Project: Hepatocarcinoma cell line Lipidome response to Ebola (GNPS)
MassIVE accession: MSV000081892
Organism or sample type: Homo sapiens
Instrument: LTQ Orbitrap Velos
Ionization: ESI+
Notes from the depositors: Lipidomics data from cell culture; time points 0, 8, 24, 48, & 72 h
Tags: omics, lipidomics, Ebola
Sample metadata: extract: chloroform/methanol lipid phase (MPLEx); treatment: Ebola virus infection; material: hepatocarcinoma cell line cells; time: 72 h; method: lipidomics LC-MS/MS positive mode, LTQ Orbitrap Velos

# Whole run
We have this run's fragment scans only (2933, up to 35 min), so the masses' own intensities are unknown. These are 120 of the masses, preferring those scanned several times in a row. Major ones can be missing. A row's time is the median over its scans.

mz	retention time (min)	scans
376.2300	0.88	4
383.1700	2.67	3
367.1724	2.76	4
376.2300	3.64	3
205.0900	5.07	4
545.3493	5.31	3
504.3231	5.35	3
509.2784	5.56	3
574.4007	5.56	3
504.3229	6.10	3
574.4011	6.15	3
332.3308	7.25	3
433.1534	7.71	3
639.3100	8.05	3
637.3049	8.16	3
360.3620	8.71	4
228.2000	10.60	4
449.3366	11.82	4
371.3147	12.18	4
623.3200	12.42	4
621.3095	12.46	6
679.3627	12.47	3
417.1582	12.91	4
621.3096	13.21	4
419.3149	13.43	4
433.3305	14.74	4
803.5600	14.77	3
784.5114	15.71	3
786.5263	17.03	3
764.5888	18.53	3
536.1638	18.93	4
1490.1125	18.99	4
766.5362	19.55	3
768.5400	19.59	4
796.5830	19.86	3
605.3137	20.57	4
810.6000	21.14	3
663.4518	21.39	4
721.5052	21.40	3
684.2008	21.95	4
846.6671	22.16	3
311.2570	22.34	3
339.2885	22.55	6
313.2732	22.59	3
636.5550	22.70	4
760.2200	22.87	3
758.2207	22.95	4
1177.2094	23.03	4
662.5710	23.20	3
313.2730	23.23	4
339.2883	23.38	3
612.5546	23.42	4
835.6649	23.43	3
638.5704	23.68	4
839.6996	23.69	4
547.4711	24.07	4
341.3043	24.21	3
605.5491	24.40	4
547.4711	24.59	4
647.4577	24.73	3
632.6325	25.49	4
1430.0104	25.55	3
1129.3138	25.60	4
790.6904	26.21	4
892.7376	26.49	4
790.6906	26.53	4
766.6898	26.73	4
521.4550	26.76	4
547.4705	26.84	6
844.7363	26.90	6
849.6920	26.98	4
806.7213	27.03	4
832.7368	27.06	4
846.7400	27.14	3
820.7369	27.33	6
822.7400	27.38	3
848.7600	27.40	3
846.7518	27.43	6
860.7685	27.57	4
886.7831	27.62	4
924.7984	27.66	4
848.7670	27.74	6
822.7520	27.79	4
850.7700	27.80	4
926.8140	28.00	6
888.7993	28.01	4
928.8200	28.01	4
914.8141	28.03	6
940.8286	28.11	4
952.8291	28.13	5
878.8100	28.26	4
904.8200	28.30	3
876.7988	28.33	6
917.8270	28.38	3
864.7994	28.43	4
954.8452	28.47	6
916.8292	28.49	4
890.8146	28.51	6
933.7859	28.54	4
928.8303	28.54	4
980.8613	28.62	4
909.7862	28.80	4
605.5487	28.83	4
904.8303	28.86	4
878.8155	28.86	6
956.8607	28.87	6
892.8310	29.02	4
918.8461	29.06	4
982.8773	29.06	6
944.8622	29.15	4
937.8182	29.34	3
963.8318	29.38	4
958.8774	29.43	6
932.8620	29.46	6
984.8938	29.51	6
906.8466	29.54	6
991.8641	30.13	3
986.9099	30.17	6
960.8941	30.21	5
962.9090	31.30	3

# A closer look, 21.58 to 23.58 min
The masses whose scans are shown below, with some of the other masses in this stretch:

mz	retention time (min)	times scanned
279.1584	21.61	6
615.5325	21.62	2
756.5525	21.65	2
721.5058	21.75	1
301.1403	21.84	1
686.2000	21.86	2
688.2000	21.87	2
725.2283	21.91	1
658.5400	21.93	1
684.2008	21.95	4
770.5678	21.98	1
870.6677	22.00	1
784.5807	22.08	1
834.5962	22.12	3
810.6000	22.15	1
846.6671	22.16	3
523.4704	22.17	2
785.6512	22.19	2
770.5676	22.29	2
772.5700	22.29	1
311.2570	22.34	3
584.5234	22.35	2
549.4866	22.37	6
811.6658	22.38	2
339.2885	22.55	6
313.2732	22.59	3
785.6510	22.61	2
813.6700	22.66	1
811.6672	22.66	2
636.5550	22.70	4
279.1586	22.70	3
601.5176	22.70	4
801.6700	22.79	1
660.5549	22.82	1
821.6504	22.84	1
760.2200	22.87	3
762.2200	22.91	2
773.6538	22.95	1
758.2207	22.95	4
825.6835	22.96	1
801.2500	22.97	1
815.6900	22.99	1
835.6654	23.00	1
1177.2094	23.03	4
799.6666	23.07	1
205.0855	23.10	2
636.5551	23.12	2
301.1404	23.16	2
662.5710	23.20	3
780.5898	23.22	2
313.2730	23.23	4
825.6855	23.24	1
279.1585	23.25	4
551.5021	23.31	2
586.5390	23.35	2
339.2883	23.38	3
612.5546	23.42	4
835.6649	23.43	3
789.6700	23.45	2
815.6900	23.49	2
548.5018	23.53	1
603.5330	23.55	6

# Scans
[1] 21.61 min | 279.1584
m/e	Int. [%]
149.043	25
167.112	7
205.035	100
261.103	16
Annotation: Composition C16H23O4+; not identified further. A better scan would help confirm this. Much of the strong signal is not assigned to this ion.

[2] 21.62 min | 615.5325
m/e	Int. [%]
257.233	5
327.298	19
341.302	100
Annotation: Best ion formula, uncertain: C40H71O4+. A better scan would help confirm this.

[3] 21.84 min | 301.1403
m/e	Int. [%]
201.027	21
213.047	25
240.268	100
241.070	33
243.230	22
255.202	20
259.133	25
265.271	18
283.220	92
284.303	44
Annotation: Composition C16H22NaO4+; not identified further. This ion alone may not settle the call. Much of the strong signal is not assigned to this ion.

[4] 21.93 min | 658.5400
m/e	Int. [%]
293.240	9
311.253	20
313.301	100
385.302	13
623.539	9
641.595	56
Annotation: Composition C41H72NO5+; not identified further. A better scan would help confirm this. Much of the strong signal is not assigned to this ion.

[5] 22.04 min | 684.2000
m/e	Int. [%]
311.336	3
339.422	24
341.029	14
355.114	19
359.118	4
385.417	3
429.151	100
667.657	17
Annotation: Reads as siloxane background ion. A better scan would help confirm this. Confidence 0.93.

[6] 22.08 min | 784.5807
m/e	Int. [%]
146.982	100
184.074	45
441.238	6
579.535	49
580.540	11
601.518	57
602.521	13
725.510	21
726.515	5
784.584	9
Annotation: Best ion formula, uncertain: C42H84NNaO8P+. Confidence 0.63. Class: Glycerophospholipids.
Annotated peaks: 784.584: precursor; 725.510: C39H75NaO8P+ loss of C3H9N; 579.535: C37H71O4+; 441.238: C21H39NaO6P+; 146.982: C2H5NaO4P+

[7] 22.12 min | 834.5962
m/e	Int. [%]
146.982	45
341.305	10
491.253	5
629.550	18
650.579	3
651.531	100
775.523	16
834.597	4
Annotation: Best ion formula, uncertain: C46H86NNaO8P+. Confidence 0.59. Class: Glycerophospholipids.
Annotated peaks: 834.597: precursor; 775.523: C43H77NaO8P+ loss of C3H9N; 629.550: C41H73O4+; 491.253: C25H41NaO6P+; 341.305: C21H41O3+; 146.982: C2H5NaO4P+

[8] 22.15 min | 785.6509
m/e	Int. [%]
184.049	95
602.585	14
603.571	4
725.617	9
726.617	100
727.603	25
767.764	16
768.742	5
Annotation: Tentatively the lipid SM 40:2;O2 (C45H89N2O6P, [M+H]+). Confidence 0.67.
Annotated peaks: 726.617: C43H85NO5P+ loss of C2H5NO; 602.585: C40H76NO2+

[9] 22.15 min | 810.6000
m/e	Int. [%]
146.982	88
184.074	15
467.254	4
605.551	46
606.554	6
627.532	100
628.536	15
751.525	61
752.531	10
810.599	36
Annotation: Best ion formula, uncertain: C44H86NNaO8P+. A better scan would help confirm this. Confidence 0.84.
Annotated peaks: 810.599: precursor; 751.525: C41H77NaO8P+ loss of C3H9N; 605.551: C39H73O4+; 467.254: C23H41NaO6P+; 146.982: C2H5NaO4P+

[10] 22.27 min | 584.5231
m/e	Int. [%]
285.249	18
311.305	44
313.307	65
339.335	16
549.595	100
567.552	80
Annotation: Best ion formula, uncertain: C35H70NO5+. Much of the strong signal is not assigned to this ion.

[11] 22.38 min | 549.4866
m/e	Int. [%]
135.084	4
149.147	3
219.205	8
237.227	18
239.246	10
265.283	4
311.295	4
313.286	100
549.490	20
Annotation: Composition C35H65O4+; not identified further. A better scan would help confirm this. Much of the strong signal is not assigned to this ion.

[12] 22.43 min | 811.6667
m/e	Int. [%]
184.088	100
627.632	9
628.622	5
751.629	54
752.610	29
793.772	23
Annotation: Likely the lipid SM 42:3;O2 (C47H91N2O6P, [M+H]+). A better scan would help confirm this. Confidence 0.78.
Annotated peaks: 752.610: C45H85O6P+•

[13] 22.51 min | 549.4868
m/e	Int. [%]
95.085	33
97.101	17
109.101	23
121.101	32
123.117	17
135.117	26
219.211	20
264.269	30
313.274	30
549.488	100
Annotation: C35H65O4+; most likely C35H66O5 as [M+H-H2O]+. No structure assigned. Confidence 0.90.
Annotated peaks: 549.488: precursor; 313.274: C19H37O3+; 219.211: C16H27+; 135.117: C10H15+; 123.117: C9H15+; 121.101: C9H13+; 109.101: C8H13+; 97.101: C7H13+; 95.085: C7H11+

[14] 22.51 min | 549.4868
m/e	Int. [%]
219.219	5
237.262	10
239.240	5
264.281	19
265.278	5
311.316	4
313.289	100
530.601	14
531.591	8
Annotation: Composition C35H65O4+; not identified further. A better scan would help confirm this. Much of the strong signal is not assigned to this ion.

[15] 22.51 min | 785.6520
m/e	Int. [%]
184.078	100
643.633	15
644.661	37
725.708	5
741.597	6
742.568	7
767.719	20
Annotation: Composition C45H90N2O6P+; not identified further.

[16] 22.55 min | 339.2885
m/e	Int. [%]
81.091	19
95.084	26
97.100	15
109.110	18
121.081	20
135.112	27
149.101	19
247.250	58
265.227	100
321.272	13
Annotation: Composition C21H39O3+; not identified further. A better scan would help confirm this. Much of the strong signal is not assigned to this ion.

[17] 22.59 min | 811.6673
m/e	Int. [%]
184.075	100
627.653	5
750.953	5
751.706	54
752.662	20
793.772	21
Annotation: Tentatively the lipid SM 42:3;O2 (C47H91N2O6P, [M+H]+). A better scan would help confirm this. Confidence 0.64.
Annotated peaks: 627.653: C43H83N2+; 184.075: C12H10NO+

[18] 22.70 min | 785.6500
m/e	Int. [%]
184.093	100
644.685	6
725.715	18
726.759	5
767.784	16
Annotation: Composition C45H90N2O6P+; not identified further. A better scan would help confirm this.

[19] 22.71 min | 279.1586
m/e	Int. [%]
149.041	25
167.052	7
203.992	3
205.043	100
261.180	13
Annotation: Composition C16H23O4+; not identified further. A better scan would help confirm this. Much of the strong signal is not assigned to this ion.

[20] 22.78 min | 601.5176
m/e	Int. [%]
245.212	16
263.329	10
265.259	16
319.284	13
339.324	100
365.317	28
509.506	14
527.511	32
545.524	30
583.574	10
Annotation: Best ion formula, uncertain: C39H69O4+.

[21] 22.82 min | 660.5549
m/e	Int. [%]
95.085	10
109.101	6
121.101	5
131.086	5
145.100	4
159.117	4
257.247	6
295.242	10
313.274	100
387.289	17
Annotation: Best ion formula, uncertain: C41H74NO5+.
Annotated peaks: 387.289: C25H39O3+; 313.274: C19H37O3+; 295.242: C22H31+; 257.247: C16H33O2+; 159.117: C12H15+; 145.100: C11H13+; 131.086: C10H11+; 121.101: C9H13+; 109.101: C8H13+; 95.085: C7H11+

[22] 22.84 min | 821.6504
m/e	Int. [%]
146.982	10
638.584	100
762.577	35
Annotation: C46H91N2NaO6P+; most likely C46H91N2O6P as [M+Na]+. No structure assigned. Confidence 0.99. Class: Sphingolipids.
Annotated peaks: 762.577: C43H82NNaO6P+ loss of C3H9N; 146.982: C2H5NaO4P+

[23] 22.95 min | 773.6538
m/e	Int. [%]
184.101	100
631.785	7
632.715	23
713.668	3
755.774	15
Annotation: Tentatively the lipid PE-Cer 42:1;O2 (C44H89N2O6P, [M+H]+). A better scan would help confirm this. Confidence 0.64.

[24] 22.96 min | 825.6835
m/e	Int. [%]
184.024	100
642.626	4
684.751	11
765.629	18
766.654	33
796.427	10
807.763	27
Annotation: Best ion formula, uncertain: C48H94N2O6P+. A better scan would help confirm this.

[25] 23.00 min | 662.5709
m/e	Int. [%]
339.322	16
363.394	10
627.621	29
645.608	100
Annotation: Best ion formula, uncertain: C41H76NO5+. A better scan would help confirm this. Much of the strong signal is not assigned to this ion.

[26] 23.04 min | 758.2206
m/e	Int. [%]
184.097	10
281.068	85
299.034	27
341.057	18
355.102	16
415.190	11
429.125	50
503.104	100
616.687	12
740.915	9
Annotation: Reads as siloxane background ion. A better scan would help confirm this. Confidence 0.93.

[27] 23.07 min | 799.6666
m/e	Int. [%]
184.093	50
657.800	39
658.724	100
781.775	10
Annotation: Best ion formula, uncertain: C46H92N2O6P+. A better scan would help confirm this. Much of the strong signal is not assigned to this ion.

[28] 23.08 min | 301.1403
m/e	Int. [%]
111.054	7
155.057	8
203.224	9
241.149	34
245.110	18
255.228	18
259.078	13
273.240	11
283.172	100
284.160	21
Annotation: Best ion formula, uncertain: C16H22NaO4+. Much of the strong signal is not assigned to this ion.

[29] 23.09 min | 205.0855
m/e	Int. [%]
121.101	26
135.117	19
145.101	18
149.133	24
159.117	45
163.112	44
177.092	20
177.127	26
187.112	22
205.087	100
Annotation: Composition C12H13O3+; not identified further. A better scan would help confirm this.

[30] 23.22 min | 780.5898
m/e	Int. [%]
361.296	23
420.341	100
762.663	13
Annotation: Best ion formula, uncertain: C45H83NO7P+. A better scan would help confirm this.

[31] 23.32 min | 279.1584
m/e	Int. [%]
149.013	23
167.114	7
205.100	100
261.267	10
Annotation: Composition C16H23O4+; not identified further. A better scan would help confirm this.

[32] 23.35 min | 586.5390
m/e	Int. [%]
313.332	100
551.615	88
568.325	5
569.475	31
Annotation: Best ion formula, uncertain: C35H72NO5+. A better scan would help confirm this.

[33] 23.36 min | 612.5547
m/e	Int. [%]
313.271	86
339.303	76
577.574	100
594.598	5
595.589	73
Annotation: Best ion formula, uncertain: C37H74NO5+. Much of the strong signal is not assigned to this ion.

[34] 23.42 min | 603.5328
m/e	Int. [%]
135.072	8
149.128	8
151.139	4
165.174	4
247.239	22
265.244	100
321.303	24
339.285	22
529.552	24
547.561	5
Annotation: Best ion formula, uncertain: C39H71O4+. Much of the strong signal is not assigned to this ion.

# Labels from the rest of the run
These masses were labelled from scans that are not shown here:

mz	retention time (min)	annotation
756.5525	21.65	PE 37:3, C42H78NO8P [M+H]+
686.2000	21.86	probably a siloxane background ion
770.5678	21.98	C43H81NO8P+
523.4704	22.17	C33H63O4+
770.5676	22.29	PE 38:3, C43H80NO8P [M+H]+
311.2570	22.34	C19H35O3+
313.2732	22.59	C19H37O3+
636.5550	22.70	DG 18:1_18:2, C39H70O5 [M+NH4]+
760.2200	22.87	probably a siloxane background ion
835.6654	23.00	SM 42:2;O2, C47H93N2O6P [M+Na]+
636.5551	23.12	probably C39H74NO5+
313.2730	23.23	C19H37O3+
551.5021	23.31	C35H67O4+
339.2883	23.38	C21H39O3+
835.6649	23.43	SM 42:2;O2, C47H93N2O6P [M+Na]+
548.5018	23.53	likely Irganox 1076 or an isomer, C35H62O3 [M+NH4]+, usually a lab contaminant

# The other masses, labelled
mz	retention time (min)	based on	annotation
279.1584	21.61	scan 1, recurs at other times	probably C16H23O4+ (the spectrum may be mixed) (perhaps background, or a peak's tail)
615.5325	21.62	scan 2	tentatively C40H71O4+
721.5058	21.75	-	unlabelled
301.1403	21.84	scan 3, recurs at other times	probably C16H22NaO4+ (the spectrum may be mixed) (perhaps background, or a peak's tail)
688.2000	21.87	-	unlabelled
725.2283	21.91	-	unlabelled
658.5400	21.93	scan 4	probably C41H72NO5+ (the spectrum may be mixed)
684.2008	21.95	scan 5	probably a siloxane background ion
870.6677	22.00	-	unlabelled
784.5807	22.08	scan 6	tentatively C42H84NNaO8P+
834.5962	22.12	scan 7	tentatively C46H86NNaO8P+
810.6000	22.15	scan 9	tentatively C44H86NNaO8P+
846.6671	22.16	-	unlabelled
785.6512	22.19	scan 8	tentatively SM 40:2;O2, C45H89N2O6P [M+H]+
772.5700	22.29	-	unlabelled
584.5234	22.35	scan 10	tentatively C35H70NO5+ (the spectrum may be mixed)
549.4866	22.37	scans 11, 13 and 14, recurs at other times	probably C35H66O5 [M+H-H2O]+ (perhaps background, or a peak's tail)
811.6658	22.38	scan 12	likely SM 42:3;O2, C47H91N2O6P [M+H]+
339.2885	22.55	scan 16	probably C21H39O3+ (the spectrum may be mixed)
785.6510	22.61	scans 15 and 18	probably C45H90N2O6P+
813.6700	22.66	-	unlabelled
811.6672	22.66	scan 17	tentatively SM 42:3;O2, C47H91N2O6P [M+H]+
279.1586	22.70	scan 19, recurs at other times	probably C16H23O4+ (the spectrum may be mixed) (perhaps background, or a peak's tail)
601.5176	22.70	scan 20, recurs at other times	tentatively C39H69O4+ (perhaps background, or a peak's tail)
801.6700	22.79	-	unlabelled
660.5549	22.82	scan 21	tentatively C41H74NO5+
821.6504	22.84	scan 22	probably C46H91N2O6P [M+Na]+
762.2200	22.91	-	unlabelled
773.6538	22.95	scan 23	tentatively PE-Cer 42:1;O2, C44H89N2O6P [M+H]+
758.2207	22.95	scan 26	probably a siloxane background ion
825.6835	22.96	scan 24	tentatively C48H94N2O6P+
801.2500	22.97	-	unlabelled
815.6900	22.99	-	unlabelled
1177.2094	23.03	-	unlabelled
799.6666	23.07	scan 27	tentatively C46H92N2O6P+ (the spectrum may be mixed)
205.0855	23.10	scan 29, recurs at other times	probably C12H13O3+ (perhaps background, or a peak's tail)
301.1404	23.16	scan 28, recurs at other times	tentatively C16H22NaO4+ (the spectrum may be mixed) (perhaps background, or a peak's tail)
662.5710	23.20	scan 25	tentatively C41H76NO5+ (the spectrum may be mixed)
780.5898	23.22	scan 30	tentatively C45H83NO7P+
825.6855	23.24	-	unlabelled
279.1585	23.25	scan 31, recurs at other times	probably C16H23O4+ (perhaps background, or a peak's tail)
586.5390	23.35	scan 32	tentatively C35H72NO5+
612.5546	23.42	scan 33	tentatively C37H74NO5+ (the spectrum may be mixed)
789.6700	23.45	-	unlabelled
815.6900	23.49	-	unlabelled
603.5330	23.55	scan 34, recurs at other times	tentatively C39H71O4+ (the spectrum may be mixed) (perhaps background, or a peak's tail)